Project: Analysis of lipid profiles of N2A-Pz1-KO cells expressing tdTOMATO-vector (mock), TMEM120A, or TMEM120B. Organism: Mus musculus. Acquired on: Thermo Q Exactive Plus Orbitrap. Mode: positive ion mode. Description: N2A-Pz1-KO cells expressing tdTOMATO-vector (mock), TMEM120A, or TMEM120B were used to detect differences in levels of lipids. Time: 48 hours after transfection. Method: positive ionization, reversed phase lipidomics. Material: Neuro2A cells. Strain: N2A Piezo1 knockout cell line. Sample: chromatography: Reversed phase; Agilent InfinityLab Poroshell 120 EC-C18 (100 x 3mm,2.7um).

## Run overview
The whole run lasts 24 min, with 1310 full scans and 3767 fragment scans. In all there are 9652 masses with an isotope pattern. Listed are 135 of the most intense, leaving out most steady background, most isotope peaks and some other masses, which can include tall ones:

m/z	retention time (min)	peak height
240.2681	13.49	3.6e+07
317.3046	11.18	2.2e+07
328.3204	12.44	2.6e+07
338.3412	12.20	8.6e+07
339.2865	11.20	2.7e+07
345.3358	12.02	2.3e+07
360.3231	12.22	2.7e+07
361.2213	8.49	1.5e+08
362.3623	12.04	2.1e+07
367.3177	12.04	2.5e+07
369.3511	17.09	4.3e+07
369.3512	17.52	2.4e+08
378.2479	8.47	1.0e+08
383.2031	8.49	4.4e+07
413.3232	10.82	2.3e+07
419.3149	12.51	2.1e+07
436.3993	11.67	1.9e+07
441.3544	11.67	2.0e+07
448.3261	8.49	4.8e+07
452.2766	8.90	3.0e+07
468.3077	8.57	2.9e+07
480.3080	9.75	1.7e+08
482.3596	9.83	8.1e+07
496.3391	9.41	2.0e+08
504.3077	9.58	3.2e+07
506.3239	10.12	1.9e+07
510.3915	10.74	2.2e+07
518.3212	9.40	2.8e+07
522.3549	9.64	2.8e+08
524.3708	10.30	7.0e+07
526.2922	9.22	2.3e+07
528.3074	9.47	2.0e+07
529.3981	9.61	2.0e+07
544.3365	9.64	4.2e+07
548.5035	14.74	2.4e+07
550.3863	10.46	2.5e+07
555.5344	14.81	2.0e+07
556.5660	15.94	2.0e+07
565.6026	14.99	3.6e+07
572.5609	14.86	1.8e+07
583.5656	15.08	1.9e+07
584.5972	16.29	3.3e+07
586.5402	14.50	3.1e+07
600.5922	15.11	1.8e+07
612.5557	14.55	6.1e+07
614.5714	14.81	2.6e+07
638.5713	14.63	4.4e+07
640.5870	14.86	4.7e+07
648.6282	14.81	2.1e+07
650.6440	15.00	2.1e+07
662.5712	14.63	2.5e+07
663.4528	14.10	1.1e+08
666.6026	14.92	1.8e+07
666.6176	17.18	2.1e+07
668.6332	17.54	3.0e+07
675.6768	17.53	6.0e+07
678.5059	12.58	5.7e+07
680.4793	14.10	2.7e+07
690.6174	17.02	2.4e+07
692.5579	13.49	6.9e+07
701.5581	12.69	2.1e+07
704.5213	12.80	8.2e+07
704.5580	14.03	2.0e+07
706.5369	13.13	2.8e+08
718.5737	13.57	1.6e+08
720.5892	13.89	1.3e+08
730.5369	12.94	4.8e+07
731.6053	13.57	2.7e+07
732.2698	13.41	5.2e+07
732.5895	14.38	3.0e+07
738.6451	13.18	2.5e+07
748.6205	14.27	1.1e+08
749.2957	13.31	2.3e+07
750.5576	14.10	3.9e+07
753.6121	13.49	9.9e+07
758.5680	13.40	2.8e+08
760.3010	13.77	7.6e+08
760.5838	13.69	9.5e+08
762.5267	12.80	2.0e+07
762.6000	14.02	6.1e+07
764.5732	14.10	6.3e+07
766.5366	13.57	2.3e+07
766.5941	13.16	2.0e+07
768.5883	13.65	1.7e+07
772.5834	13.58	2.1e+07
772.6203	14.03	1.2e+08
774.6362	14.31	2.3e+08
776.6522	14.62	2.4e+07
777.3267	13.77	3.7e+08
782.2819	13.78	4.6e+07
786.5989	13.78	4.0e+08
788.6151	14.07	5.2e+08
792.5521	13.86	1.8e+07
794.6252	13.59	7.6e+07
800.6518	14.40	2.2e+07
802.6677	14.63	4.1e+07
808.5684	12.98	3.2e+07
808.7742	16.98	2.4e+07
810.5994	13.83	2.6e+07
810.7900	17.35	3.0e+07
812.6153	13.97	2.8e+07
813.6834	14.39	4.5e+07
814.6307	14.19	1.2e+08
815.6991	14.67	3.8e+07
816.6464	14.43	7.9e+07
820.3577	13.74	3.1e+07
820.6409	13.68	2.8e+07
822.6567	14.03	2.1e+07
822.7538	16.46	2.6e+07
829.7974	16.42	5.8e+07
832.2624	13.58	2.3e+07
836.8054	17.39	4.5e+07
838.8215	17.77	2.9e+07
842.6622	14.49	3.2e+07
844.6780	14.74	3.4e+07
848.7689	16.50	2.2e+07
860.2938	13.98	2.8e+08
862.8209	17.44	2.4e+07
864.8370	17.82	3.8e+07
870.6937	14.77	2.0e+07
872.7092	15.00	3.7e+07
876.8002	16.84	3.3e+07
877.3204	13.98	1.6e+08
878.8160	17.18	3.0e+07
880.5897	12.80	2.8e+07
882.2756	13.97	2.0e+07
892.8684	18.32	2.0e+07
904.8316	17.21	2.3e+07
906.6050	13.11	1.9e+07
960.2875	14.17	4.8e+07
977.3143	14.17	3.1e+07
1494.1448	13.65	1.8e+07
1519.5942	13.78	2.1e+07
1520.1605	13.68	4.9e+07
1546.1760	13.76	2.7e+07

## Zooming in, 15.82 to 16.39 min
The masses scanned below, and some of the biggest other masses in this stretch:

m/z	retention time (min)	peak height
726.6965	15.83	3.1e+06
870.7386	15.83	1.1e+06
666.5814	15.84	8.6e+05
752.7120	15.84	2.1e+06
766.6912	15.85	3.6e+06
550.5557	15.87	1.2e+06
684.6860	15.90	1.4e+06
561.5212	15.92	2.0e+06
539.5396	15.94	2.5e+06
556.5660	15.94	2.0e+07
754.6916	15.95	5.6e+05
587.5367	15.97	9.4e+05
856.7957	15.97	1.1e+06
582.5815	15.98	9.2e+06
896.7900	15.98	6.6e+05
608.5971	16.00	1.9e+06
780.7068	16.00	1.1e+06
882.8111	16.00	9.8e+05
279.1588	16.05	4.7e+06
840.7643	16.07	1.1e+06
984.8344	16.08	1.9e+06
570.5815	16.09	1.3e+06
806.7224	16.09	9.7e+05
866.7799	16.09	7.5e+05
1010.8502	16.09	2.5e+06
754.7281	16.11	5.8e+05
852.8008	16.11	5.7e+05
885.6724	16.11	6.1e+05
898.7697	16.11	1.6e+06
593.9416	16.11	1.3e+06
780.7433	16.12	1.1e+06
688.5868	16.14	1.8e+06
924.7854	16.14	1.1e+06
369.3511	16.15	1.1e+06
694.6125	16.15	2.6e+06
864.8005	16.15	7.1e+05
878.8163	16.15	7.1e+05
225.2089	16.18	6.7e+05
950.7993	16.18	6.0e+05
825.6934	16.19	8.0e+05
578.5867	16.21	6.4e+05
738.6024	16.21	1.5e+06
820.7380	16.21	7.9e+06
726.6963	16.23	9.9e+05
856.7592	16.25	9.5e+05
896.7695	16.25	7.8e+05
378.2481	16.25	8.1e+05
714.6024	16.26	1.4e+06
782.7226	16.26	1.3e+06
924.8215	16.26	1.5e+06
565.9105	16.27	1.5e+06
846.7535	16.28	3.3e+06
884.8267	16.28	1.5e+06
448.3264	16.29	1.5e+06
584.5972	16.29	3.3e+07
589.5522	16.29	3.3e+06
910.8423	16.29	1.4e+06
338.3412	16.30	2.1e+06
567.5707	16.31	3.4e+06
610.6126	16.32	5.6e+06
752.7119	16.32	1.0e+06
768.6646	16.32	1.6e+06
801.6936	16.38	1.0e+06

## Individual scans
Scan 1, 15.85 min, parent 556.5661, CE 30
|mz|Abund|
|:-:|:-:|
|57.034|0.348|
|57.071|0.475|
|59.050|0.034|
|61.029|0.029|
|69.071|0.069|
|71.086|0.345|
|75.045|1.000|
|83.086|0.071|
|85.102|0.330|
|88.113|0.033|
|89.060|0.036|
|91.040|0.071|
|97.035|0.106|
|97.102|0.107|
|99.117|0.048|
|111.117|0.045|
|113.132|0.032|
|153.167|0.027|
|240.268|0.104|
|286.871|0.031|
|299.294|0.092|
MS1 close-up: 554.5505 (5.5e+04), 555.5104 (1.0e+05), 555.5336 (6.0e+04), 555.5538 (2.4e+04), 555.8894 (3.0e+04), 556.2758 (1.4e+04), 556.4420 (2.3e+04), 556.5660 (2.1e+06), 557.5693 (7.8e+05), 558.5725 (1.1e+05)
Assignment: Fragments with one fitting formula: 97.102 C7H13+, 91.040 C3H7O3+, 85.102 C6H13+, 83.086 C6H11+, 75.045 C3H7O2+, 71.086 C5H11+, 69.071 C5H9+.

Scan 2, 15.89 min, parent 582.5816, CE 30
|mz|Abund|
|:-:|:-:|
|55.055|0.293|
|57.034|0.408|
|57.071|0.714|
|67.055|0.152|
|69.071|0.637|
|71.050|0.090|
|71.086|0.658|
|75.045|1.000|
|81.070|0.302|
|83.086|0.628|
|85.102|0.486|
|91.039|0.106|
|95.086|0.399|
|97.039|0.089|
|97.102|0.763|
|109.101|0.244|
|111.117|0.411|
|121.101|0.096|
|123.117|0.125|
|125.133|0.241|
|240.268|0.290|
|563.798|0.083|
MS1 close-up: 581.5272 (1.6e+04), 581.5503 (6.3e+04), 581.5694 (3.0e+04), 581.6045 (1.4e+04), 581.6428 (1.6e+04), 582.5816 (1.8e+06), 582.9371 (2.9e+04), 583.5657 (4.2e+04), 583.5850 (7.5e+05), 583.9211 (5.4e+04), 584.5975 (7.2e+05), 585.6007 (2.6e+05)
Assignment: Tentative composition C37H76NO3+.
Peaks:
  55.055 C4H7+
  57.034 C3H5O+
  57.071 C4H9+
  67.055 C5H7+
  69.071 C5H9+
  71.050 C4H7O+
  71.086 C5H11+
  75.045 C3H7O2+
  81.070 C6H9+
  83.086 C6H11+
  85.102 C6H13+
  91.039 C3H7O3+
  95.086 C7H11+
  97.102 C7H13+
  109.101 C8H13+
  111.117 C8H15+
  121.101 C9H13+
  123.117 C9H15+
  125.133 C9H17+

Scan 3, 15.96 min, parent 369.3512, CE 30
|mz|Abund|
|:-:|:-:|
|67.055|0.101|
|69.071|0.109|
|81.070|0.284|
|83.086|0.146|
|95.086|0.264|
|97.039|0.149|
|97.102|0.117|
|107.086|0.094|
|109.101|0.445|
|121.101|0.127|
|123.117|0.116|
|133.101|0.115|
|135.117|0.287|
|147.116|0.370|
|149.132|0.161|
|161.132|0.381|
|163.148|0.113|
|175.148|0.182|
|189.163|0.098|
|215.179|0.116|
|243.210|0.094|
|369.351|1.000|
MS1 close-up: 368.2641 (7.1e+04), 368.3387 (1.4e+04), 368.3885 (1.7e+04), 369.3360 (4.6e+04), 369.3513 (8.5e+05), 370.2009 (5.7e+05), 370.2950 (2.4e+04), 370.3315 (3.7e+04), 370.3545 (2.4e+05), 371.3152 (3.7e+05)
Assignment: Tentatively 5-beta-cholestan-3-beta,6-beta-diol, CC(C)CCCC(C)C1CCC2C3CC(O)C4CC(O)CCC4(C)C3CCC12C or a related isomer (C27H48O2, [M+H-2H2O]+).
Peaks:
  67.055 C5H7+
  69.071 C5H9+
  81.070 C6H9+
  83.086 C6H11+
  95.086 C7H11+
  97.102 C7H13+
  107.086 C8H11+
  109.101 C8H13+
  121.101 C9H13+
  123.117 C9H15+
  133.101 C10H13+
  135.117 C10H15+
  147.116 C11H15+
  149.132 C11H17+
  161.132 C12H17+
  163.148 C12H19+
  175.148 C13H19+
  189.163 C14H21+
  215.179 C16H23+
  369.351 C27H45+ precursor

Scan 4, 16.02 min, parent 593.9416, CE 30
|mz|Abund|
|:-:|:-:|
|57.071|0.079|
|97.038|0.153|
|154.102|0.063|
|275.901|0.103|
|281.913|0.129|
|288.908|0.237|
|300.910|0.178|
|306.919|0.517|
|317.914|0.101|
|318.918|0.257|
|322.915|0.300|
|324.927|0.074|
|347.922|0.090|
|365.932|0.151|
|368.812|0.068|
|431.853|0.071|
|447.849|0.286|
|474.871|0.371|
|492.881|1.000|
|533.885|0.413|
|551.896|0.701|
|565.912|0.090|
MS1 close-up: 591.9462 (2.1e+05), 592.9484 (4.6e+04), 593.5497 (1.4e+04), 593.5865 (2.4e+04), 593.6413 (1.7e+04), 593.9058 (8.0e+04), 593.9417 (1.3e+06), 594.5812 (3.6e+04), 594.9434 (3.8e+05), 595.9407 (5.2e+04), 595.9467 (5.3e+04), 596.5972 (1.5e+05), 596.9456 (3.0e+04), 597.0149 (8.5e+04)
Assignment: Reads as inorganic or metal-containing ion.

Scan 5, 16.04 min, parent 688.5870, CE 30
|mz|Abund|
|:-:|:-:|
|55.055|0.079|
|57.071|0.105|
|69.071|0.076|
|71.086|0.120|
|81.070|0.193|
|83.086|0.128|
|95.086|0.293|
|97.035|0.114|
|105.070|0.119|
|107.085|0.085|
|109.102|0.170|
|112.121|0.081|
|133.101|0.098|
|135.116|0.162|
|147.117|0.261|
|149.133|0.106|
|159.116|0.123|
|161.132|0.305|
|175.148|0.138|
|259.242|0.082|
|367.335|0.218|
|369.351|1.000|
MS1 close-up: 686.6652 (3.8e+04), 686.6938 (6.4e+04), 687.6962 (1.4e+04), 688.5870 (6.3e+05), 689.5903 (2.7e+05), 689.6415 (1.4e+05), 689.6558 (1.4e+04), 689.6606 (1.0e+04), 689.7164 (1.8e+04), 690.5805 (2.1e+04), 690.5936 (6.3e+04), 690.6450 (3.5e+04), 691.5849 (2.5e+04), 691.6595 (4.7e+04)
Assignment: Ion C43H78NO5+, likely [M+NH4]+ of C43H74O5; structure open.
Peaks:
  55.055 C4H7+
  57.071 C4H9+
  69.071 C5H9+
  71.086 C5H11+
  81.070 C6H9+
  83.086 C6H11+
  95.086 C7H11+
  105.070 C8H9+
  107.085 C8H11+
  109.102 C8H13+
  133.101 C10H13+
  135.116 C10H15+
  147.117 C11H15+
  149.133 C11H17+
  159.116 C12H15+
  161.132 C12H17+
  175.148 C13H19+
  259.242 C19H31+

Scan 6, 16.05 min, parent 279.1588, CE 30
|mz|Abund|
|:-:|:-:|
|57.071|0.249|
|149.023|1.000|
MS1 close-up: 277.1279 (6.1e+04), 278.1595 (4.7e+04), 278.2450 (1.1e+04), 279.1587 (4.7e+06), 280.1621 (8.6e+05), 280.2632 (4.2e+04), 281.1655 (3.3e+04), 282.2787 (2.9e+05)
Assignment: Ion C16H23O4+, likely [M+H]+ of C16H22O4; structure open. Likely class: Benzene and substituted derivatives.
Peaks:
  57.071 C4H9+
  149.023 C8H5O3+

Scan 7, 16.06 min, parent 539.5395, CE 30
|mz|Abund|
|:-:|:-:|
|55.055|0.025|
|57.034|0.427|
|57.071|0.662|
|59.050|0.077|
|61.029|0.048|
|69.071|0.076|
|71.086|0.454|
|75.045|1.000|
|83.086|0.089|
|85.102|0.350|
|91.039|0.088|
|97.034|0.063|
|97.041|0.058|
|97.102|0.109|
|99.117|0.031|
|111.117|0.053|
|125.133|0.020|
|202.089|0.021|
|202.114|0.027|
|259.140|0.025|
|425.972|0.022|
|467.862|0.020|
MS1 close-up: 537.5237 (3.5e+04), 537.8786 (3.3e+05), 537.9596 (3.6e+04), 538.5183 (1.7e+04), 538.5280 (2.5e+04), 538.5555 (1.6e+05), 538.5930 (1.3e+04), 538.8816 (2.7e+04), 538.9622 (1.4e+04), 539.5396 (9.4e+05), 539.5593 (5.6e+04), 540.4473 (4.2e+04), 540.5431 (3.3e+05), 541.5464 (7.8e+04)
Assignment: Fragments with one fitting formula: 111.117 C8H15+, 97.102 C7H13+, 91.039 C3H7O3+, 85.102 C6H13+, 83.086 C6H11+, 75.045 C3H7O2+, 69.071 C5H9+.

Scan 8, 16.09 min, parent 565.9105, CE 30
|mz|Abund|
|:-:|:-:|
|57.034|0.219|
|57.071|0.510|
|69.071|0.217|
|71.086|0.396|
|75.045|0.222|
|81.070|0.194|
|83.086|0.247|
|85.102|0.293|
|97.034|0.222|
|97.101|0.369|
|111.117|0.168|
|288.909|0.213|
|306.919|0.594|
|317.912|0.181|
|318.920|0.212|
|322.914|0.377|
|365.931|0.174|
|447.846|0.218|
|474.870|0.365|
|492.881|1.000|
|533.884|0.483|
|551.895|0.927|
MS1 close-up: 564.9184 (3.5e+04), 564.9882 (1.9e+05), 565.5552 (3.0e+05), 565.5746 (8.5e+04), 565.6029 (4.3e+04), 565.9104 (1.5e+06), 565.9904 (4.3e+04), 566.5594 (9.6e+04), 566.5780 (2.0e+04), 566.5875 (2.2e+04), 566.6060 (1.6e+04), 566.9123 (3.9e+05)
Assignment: Reads as inorganic or metal-containing ion. A better scan would help confirm this.

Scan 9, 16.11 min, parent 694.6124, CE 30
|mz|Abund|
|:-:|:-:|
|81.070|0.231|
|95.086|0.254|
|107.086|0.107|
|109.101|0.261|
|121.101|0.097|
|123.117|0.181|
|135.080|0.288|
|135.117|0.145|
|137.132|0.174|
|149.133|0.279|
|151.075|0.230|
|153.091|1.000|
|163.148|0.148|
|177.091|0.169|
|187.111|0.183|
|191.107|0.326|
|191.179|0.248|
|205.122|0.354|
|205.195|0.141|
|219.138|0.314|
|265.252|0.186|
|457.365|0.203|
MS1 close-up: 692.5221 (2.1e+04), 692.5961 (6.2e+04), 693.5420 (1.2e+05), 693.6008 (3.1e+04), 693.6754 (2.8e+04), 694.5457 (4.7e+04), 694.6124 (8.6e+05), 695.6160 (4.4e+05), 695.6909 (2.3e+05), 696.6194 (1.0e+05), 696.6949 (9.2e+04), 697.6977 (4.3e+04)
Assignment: Ion C46H80NO3+, likely [M+NH4]+ of C46H76O3; structure open.
Chance of each structure for C46H76O3 [M+NH4]+:
  CCCCCCCCCCCCCCCCCC(=O)Oc1cc2c(c(C)c1C)OC(C)(CCC=C(C)CCC=C(C)CCC=C(C)C)CC2 (in silico), p=0.11
  not listed, p=0.89
Peaks:
  81.070 C6H9+
  95.086 C7H11+
  107.086 C8H11+
  109.101 C8H13+
  121.101 C9H13+
  123.117 C9H15+
  135.080 C9H11O+
  135.117 C10H15+
  137.132 C10H17+
  149.133 C11H17+
  151.075 C9H11O2+
  153.091 C9H13O2+
  163.148 C12H19+
  177.091 C11H13O2+
  187.111 C13H15O+
  191.107 C12H15O2+
  191.179 C14H23+
  205.122 C13H17O2+
  205.195 C15H25+
  219.138 C14H19O2+

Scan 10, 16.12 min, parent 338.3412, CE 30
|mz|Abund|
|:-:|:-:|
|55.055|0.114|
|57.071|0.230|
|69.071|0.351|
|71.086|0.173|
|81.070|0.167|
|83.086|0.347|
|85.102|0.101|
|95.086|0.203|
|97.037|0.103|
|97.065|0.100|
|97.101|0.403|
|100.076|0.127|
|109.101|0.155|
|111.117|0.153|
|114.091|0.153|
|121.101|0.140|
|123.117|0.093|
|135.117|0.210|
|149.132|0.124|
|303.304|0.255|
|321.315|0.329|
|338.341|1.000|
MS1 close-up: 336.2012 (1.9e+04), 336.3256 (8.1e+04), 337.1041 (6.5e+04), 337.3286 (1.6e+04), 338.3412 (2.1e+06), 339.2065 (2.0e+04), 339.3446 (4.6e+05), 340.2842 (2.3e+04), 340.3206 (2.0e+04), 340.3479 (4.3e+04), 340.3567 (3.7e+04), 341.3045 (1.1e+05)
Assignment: Ion C22H44NO+, likely [M+H]+ of C22H43NO; structure open. Likely class: Fatty Acyls.
Peaks:
  55.055 C4H7+
  57.071 C4H9+
  69.071 C5H9+
  71.086 C5H11+
  81.070 C6H9+
  83.086 C6H11+
  85.102 C6H13+
  95.086 C7H11+
  97.065 C6H9O+
  97.101 C7H13+
  100.076 C5H10NO+
  109.101 C8H13+
  111.117 C8H15+
  114.091 C6H12NO+
  121.101 C9H13+
  123.117 C9H15+
  135.117 C10H15+
  149.132 C11H17+
  338.341 C22H44NO+ precursor

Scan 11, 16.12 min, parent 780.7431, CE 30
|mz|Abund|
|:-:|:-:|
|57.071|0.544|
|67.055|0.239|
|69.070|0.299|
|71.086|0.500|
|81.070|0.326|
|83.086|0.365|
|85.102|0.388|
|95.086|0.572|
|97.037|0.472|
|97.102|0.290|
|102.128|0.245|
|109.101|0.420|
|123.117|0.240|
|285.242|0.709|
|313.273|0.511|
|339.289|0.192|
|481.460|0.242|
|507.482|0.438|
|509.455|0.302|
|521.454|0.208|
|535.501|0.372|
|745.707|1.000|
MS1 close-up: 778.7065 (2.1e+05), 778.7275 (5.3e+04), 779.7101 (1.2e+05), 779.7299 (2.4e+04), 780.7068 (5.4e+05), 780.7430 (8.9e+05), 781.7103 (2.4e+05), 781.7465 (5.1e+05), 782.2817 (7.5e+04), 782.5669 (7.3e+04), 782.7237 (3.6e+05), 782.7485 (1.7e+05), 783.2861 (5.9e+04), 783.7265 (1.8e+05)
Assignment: Ion formula C49H98NO5+; adduct and structure open. Likely class: Glycerolipids.
Peaks:
  57.071 C4H9+
  67.055 C5H7+
  69.070 C5H9+
  71.086 C5H11+
  81.070 C6H9+
  83.086 C6H11+
  85.102 C6H13+
  95.086 C7H11+
  97.102 C7H13+
  109.101 C8H13+
  123.117 C9H15+
  745.707 C49H93O4+ loss of H2O + NH3

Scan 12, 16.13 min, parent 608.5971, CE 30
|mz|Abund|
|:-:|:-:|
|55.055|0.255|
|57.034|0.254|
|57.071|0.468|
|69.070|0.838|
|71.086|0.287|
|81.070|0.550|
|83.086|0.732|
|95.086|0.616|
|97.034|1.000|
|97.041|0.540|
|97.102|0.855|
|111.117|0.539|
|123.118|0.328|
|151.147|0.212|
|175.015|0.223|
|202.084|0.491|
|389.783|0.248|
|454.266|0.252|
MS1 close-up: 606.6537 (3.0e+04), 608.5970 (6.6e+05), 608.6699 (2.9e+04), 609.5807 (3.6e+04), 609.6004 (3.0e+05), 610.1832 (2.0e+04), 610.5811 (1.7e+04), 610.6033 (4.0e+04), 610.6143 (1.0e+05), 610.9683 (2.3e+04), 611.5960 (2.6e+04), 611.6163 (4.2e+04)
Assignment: Tentative composition C39H78NO3+.
Chance of each structure for C39H74O3 [M+NH4]+:
  icos-9-enyl octadec-9-enyl carbonate, CCCCCCCCC=CCCCCCCCCOC(=O)OCCCCCCCCC=CCCCCCCCCCC, p=0.12
  CCCCCCCCC=CCCCCCCCCOCC1COC(CCCCCCCC=CCCCCCCCC)O1 (in silico), p=0.04
  not listed, p=0.84
Peaks:
  55.055 C4H7+
  57.034 C3H5O+
  57.071 C4H9+
  69.070 C5H9+
  71.086 C5H11+
  81.070 C6H9+
  83.086 C6H11+
  95.086 C7H11+
  97.102 C7H13+
  111.117 C8H15+
  123.118 C9H15+

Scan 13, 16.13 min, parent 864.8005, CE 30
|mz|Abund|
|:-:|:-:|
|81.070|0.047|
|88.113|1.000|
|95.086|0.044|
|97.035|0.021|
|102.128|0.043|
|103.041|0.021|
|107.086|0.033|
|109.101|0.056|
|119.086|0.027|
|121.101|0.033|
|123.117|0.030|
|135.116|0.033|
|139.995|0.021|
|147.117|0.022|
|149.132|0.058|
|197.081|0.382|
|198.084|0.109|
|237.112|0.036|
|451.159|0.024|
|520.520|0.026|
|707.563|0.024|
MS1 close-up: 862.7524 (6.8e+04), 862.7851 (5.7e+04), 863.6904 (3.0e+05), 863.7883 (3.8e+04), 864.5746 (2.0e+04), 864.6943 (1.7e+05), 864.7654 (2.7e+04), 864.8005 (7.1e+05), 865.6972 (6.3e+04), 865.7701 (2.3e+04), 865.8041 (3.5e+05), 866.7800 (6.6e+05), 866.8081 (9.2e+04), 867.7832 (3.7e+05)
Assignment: Ion formula C54H106NO6+; adduct and structure open. Likely class: Glycerolipids.
Peaks:
  81.070 C6H9+
  95.086 C7H11+
  109.101 C8H13+
  149.132 C11H17+
  197.081 C10H13O4+

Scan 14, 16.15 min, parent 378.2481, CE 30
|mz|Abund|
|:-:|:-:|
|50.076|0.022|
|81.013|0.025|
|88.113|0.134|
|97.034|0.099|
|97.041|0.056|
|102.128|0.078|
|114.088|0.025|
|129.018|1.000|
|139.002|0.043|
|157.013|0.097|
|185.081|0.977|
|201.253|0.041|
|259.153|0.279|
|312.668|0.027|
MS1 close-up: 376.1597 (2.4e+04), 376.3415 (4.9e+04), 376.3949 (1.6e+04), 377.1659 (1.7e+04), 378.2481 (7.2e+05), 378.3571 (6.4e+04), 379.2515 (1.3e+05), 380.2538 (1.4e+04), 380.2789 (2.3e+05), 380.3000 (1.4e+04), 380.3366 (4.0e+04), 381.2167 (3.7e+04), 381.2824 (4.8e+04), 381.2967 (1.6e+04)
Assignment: Likely Tributyl citrate, CCCCOC(=O)CC(O)(CC(=O)OCCCC)C(=O)OCCCC or a close isomer (C18H32O7, [M+NH4]+). Likely class: Carboxylic acids and derivatives.
Chance of each structure for C18H32O7 [M+NH4]+:
  Tributyl citrate, CCCCOC(=O)CC(O)(CC(=O)OCCCC)C(=O)OCCCC, p=0.39
  tris(2-methylpropyl) 2-hydroxypropane-1,2,3-tricarboxylate, CC(C)COC(=O)CC(O)(CC(=O)OCC(C)C)C(=O)OCC(C)C, p=0.04
  not listed, p=0.57
Peaks:
  129.018 C5H5O4+
  157.013 C6H5O5+
  185.081 C9H13O4+

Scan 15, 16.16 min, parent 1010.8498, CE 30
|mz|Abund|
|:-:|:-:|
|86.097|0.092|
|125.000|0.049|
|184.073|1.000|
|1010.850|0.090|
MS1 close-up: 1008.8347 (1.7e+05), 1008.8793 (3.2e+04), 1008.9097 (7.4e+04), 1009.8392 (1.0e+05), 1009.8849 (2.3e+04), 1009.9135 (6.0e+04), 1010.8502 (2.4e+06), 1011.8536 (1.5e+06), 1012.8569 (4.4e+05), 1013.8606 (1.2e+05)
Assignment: [M+H]+ of PC 52:2, C60H116NO8P.
Peaks:
  86.097 C5H12N+
  125.000 C2H6O4P+
  184.073 C5H15NO4P+
  1010.850 C60H117NO8P+ precursor

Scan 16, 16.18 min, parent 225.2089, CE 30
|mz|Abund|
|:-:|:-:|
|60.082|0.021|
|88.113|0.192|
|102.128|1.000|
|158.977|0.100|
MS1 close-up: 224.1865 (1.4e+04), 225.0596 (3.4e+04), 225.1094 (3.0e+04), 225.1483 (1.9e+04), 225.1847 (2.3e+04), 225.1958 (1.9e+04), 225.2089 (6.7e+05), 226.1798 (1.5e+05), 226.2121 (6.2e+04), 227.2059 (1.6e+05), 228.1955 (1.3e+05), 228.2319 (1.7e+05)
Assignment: Fragments with one fitting formula: 102.128 C6H16N+, 88.113 C5H14N+.

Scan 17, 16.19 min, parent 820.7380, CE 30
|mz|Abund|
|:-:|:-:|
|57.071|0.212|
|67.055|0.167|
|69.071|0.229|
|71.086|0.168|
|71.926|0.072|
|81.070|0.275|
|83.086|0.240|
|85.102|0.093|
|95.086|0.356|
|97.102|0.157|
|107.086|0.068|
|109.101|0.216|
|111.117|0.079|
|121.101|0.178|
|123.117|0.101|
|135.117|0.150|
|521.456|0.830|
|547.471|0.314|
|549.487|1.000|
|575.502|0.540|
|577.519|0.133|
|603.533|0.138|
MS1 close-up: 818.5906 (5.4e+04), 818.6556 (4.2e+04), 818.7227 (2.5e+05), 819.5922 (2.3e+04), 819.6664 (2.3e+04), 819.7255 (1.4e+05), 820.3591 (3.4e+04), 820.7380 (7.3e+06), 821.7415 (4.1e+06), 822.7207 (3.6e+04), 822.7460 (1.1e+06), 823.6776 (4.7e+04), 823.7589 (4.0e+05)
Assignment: triacylglycerol; TG 48:2; C51H94O6; [M+NH4]+.
Peaks:
  57.071 C4H9+
  67.055 C5H7+
  69.071 C5H9+
  71.086 C5H11+
  81.070 C6H9+
  83.086 C6H11+
  85.102 C6H13+
  95.086 C7H11+
  97.102 C7H13+
  107.086 C8H11+
  109.101 C8H13+
  111.117 C8H15+
  121.101 C9H13+
  123.117 C9H15+
  135.117 C10H15+

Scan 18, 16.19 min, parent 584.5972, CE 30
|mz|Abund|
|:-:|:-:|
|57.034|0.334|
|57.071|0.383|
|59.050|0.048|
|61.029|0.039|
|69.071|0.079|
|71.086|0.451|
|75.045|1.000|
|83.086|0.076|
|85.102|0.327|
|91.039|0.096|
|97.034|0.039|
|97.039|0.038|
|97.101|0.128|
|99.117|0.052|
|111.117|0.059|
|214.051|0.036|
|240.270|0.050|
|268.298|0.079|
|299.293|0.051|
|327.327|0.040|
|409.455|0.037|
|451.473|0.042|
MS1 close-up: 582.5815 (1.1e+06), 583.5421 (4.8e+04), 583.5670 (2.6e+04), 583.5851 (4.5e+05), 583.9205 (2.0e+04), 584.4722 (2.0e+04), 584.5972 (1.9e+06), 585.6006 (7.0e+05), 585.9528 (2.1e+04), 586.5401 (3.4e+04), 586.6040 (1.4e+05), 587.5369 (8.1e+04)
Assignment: Tentative composition C37H78NO3+.
Peaks:
  57.034 C3H5O+
  57.071 C4H9+
  59.050 C3H7O+
  69.071 C5H9+
  71.086 C5H11+
  75.045 C3H7O2+
  83.086 C6H11+
  85.102 C6H13+
  91.039 C3H7O3+
  97.101 C7H13+
  99.117 C7H15+
  111.117 C8H15+
  240.270 C16H34N+
  327.327 C21H43O2+

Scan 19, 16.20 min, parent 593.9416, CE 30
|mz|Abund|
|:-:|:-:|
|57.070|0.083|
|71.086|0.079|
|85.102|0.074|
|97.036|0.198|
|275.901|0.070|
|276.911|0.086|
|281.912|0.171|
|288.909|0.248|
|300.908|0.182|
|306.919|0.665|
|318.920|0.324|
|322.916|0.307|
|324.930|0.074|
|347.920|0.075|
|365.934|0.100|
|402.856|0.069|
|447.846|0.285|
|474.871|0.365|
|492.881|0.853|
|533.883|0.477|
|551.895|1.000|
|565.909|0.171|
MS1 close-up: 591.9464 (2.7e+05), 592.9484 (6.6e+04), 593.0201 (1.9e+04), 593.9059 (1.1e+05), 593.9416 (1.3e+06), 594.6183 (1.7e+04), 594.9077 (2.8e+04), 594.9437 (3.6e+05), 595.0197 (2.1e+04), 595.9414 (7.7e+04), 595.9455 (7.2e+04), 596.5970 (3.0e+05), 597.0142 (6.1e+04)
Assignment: Reads as inorganic or metal-containing ion.

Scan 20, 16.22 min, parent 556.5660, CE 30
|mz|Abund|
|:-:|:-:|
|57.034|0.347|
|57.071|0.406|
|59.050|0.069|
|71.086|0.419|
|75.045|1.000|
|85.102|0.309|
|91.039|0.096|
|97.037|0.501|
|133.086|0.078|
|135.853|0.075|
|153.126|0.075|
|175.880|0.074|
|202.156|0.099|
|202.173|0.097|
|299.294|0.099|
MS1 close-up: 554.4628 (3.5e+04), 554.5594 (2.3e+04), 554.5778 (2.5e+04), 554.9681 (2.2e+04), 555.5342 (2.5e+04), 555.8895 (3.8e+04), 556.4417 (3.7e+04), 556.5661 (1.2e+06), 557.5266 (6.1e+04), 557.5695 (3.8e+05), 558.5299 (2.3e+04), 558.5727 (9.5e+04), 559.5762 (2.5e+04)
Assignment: Fragments with one fitting formula: 91.039 C3H7O3+, 85.102 C6H13+, 75.045 C3H7O2+.

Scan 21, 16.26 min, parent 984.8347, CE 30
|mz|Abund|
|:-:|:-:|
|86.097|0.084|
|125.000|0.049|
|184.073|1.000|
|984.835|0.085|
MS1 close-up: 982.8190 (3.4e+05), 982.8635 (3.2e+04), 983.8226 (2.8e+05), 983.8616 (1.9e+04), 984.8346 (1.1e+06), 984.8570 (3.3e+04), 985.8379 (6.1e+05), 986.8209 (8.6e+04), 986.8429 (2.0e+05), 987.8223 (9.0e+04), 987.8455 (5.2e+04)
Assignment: A weak lead: PC 50:1, C58H114NO8P, [M+H]+.
Peaks:
  86.097 C5H12N+
  125.000 C2H6O4P+
  184.073 C5H15NO4P+
  984.835 C58H115NO8P+ precursor

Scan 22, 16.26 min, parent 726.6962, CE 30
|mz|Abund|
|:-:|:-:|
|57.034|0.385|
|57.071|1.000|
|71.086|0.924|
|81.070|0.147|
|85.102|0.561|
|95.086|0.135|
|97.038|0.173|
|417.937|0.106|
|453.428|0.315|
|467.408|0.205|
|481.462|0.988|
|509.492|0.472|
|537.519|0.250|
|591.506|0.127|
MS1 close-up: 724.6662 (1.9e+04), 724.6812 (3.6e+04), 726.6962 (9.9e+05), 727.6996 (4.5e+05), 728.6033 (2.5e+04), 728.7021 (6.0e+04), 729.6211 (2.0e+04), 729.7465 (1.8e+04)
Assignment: Tentative composition C45H92NO5+.
Peaks:
  57.034 C3H5O+
  57.071 C4H9+
  71.086 C5H11+
  81.070 C6H9+
  85.102 C6H13+
  95.086 C7H11+
  481.462 C31H61O3+

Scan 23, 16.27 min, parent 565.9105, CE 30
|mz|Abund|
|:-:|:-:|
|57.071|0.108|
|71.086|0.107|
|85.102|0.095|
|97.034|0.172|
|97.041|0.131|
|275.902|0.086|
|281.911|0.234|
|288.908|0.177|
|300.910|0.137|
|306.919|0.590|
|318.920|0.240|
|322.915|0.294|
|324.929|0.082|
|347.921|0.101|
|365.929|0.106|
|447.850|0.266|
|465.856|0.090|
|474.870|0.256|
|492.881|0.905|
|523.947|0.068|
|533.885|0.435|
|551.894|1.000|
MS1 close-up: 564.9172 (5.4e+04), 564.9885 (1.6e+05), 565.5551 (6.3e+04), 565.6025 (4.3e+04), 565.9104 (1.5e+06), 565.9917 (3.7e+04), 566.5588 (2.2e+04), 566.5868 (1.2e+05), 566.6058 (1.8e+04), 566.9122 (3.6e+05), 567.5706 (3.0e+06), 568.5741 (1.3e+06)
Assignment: Reads as inorganic or metal-containing ion.

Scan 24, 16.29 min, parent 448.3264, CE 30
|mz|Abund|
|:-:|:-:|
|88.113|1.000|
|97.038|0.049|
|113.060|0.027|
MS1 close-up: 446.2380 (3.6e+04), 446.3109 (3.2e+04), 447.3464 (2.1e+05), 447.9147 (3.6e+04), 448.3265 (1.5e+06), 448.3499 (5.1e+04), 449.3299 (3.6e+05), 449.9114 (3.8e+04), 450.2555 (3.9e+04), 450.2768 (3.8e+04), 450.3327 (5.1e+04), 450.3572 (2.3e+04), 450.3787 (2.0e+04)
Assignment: Fragments with one fitting formula: 88.113 C5H14N+. Ranked ion formulas (unconfirmed): C23H46NO7+ 0.79.

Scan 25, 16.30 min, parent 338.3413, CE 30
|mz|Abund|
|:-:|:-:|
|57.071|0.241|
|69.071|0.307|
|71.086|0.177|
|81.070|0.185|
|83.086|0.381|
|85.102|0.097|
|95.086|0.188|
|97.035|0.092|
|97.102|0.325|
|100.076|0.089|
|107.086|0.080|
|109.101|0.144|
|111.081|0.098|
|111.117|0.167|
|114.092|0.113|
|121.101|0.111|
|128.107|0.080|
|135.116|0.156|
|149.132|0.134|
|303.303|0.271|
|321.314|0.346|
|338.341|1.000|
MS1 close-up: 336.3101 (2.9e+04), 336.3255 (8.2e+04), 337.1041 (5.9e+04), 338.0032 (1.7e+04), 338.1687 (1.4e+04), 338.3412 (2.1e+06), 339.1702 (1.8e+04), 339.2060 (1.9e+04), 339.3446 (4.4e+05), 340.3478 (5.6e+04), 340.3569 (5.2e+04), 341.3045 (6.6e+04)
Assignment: Ion C22H44NO+, likely [M+H]+ of C22H43NO; structure open. Likely class: Fatty Acyls.
Peaks:
  57.071 C4H9+
  69.071 C5H9+
  71.086 C5H11+
  81.070 C6H9+
  83.086 C6H11+
  85.102 C6H13+
  95.086 C7H11+
  97.102 C7H13+
  100.076 C5H10NO+
  107.086 C8H11+
  109.101 C8H13+
  111.081 C7H11O+
  111.117 C8H15+
  114.092 C6H12NO+
  121.101 C9H13+
  128.107 C7H14NO+
  135.116 C10H15+
  149.132 C11H17+
  338.341 C22H44NO+ precursor

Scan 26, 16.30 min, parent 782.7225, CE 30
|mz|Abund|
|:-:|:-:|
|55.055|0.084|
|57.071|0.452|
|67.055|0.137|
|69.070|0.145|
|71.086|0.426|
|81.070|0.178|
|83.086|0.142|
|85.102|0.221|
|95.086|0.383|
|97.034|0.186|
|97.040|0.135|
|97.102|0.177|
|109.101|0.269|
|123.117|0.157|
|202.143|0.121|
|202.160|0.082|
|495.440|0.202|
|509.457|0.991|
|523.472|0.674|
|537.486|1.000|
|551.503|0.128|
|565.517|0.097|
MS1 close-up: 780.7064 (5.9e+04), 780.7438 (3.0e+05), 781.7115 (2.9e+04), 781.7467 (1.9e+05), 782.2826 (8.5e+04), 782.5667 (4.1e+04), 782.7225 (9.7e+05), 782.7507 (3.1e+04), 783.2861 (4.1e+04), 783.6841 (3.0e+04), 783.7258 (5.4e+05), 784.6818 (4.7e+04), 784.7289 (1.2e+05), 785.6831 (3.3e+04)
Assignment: Level 3: TG 45:0 | C48H92O6 | [M+NH4]+.
Peaks:
  55.055 C4H7+
  57.071 C4H9+
  67.055 C5H7+
  69.070 C5H9+
  71.086 C5H11+
  81.070 C6H9+
  83.086 C6H11+
  85.102 C6H13+
  95.086 C7H11+
  97.102 C7H13+
  109.101 C8H13+
  123.117 C9H15+
  202.143 C10H20NO3+
  202.160 C14H20N+
  509.457 C32H61O4+

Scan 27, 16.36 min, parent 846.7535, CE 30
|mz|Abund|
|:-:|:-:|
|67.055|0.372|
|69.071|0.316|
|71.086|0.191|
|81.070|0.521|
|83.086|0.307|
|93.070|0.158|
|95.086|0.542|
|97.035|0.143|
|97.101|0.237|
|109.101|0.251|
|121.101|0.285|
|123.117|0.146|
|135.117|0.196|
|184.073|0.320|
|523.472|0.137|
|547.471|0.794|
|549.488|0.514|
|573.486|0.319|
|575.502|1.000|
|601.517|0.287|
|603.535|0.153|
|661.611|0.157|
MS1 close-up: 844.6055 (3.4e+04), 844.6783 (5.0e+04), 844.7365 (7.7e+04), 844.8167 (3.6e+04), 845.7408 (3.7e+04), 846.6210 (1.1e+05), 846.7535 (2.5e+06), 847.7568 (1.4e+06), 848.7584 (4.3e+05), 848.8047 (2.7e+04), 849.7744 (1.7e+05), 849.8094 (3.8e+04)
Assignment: triacylglycerol; TG 50:3; C53H96O6; [M+NH4]+. Only the total of carbons and double bonds is known.
Peaks:
  67.055 C5H7+
  69.071 C5H9+
  71.086 C5H11+
  81.070 C6H9+
  83.086 C6H11+
  93.070 C7H9+
  95.086 C7H11+
  97.101 C7H13+
  109.101 C8H13+
  121.101 C9H13+
  123.117 C9H15+
  135.117 C10H15+
  549.488 C35H65O4+
  603.535 C39H71O4+

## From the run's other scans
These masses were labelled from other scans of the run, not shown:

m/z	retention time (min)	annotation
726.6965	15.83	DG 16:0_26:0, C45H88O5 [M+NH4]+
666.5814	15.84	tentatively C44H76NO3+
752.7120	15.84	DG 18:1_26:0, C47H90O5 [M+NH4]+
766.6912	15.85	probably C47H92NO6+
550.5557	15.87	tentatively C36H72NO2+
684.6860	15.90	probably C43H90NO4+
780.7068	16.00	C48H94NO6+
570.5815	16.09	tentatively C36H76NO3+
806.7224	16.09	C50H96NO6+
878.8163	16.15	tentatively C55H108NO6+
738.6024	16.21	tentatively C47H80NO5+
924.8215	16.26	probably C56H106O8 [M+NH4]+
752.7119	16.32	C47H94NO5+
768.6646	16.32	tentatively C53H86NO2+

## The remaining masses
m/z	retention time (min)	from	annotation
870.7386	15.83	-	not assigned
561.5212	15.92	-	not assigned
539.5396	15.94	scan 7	not assigned
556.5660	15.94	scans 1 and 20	not assigned
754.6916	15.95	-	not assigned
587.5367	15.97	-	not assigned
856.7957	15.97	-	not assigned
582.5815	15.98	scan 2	tentatively C37H76NO3+
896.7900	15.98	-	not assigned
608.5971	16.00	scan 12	tentatively C39H78NO3+
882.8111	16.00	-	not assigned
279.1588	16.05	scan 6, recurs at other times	probably C16H22O4 [M+H]+ (perhaps background, or a peak's tail)
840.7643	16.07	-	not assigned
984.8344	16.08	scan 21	tentatively PC 50:1, C58H114NO8P [M+H]+
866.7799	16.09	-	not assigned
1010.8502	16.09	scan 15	PC 52:2, C60H116NO8P [M+H]+
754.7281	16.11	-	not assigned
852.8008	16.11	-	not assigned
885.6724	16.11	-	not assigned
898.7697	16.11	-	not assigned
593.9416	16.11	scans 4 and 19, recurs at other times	probably an inorganic or metal-containing ion (perhaps background, or a peak's tail)
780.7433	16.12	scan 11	C49H98NO5+
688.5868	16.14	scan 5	probably C43H74O5 [M+NH4]+
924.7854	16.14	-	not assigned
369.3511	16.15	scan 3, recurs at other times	tentatively 5-beta-cholestan-3-beta,6-beta-diol or an isomer, C27H48O2 [M+H-2H2O]+ (perhaps background, or a peak's tail)
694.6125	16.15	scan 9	probably C46H76O3 [M+NH4]+
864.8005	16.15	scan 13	C54H106NO6+
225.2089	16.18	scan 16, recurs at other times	not assigned (perhaps background, or a peak's tail)
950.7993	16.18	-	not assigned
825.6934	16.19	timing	probably [M+Na]+ of the molecule that gives 820.7380 (TG 48:2)
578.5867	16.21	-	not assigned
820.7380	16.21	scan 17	TG 48:2, C51H94O6 [M+NH4]+
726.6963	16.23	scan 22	tentatively C45H92NO5+
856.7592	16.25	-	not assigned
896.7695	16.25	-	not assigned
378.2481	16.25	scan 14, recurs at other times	likely Tributyl citrate or an isomer, C18H32O7 [M+NH4]+, usually a lab contaminant (perhaps background, or a peak's tail)
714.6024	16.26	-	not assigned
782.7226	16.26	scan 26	TG 45:0, C48H92O6 [M+NH4]+
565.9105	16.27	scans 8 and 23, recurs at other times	probably an inorganic or metal-containing ion (perhaps background, or a peak's tail)
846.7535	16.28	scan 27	TG 50:3, C53H96O6 [M+NH4]+
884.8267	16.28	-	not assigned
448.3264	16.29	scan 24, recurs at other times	not assigned (perhaps background, or a peak's tail)
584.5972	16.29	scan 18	tentatively C37H78NO3+, which with 567.5707 and 589.5522 fits [M+NH4]+ of C37H74O3
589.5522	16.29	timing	probably [M+Na]+ of the molecule that gives 584.5972 (tentatively C37H74O3)
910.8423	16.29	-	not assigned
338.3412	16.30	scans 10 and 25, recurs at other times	probably C22H43NO [M+H]+ (perhaps background, or a peak's tail)
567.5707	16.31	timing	probably [M+H]+ of the molecule that gives 584.5972 (tentatively C37H74O3)
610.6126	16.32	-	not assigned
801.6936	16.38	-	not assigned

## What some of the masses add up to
- At 16.21 min, 2 masses probably come from one molecule, TG 48:2 (C51H94O6): 820.7380 [M+NH4]+ and 825.6934 [M+Na]+.
- At 16.29 min, 3 masses probably come from one molecule, C37H74O3: 584.5972 [M+NH4]+, 567.5707 [M+H]+ and 589.5522 [M+Na]+.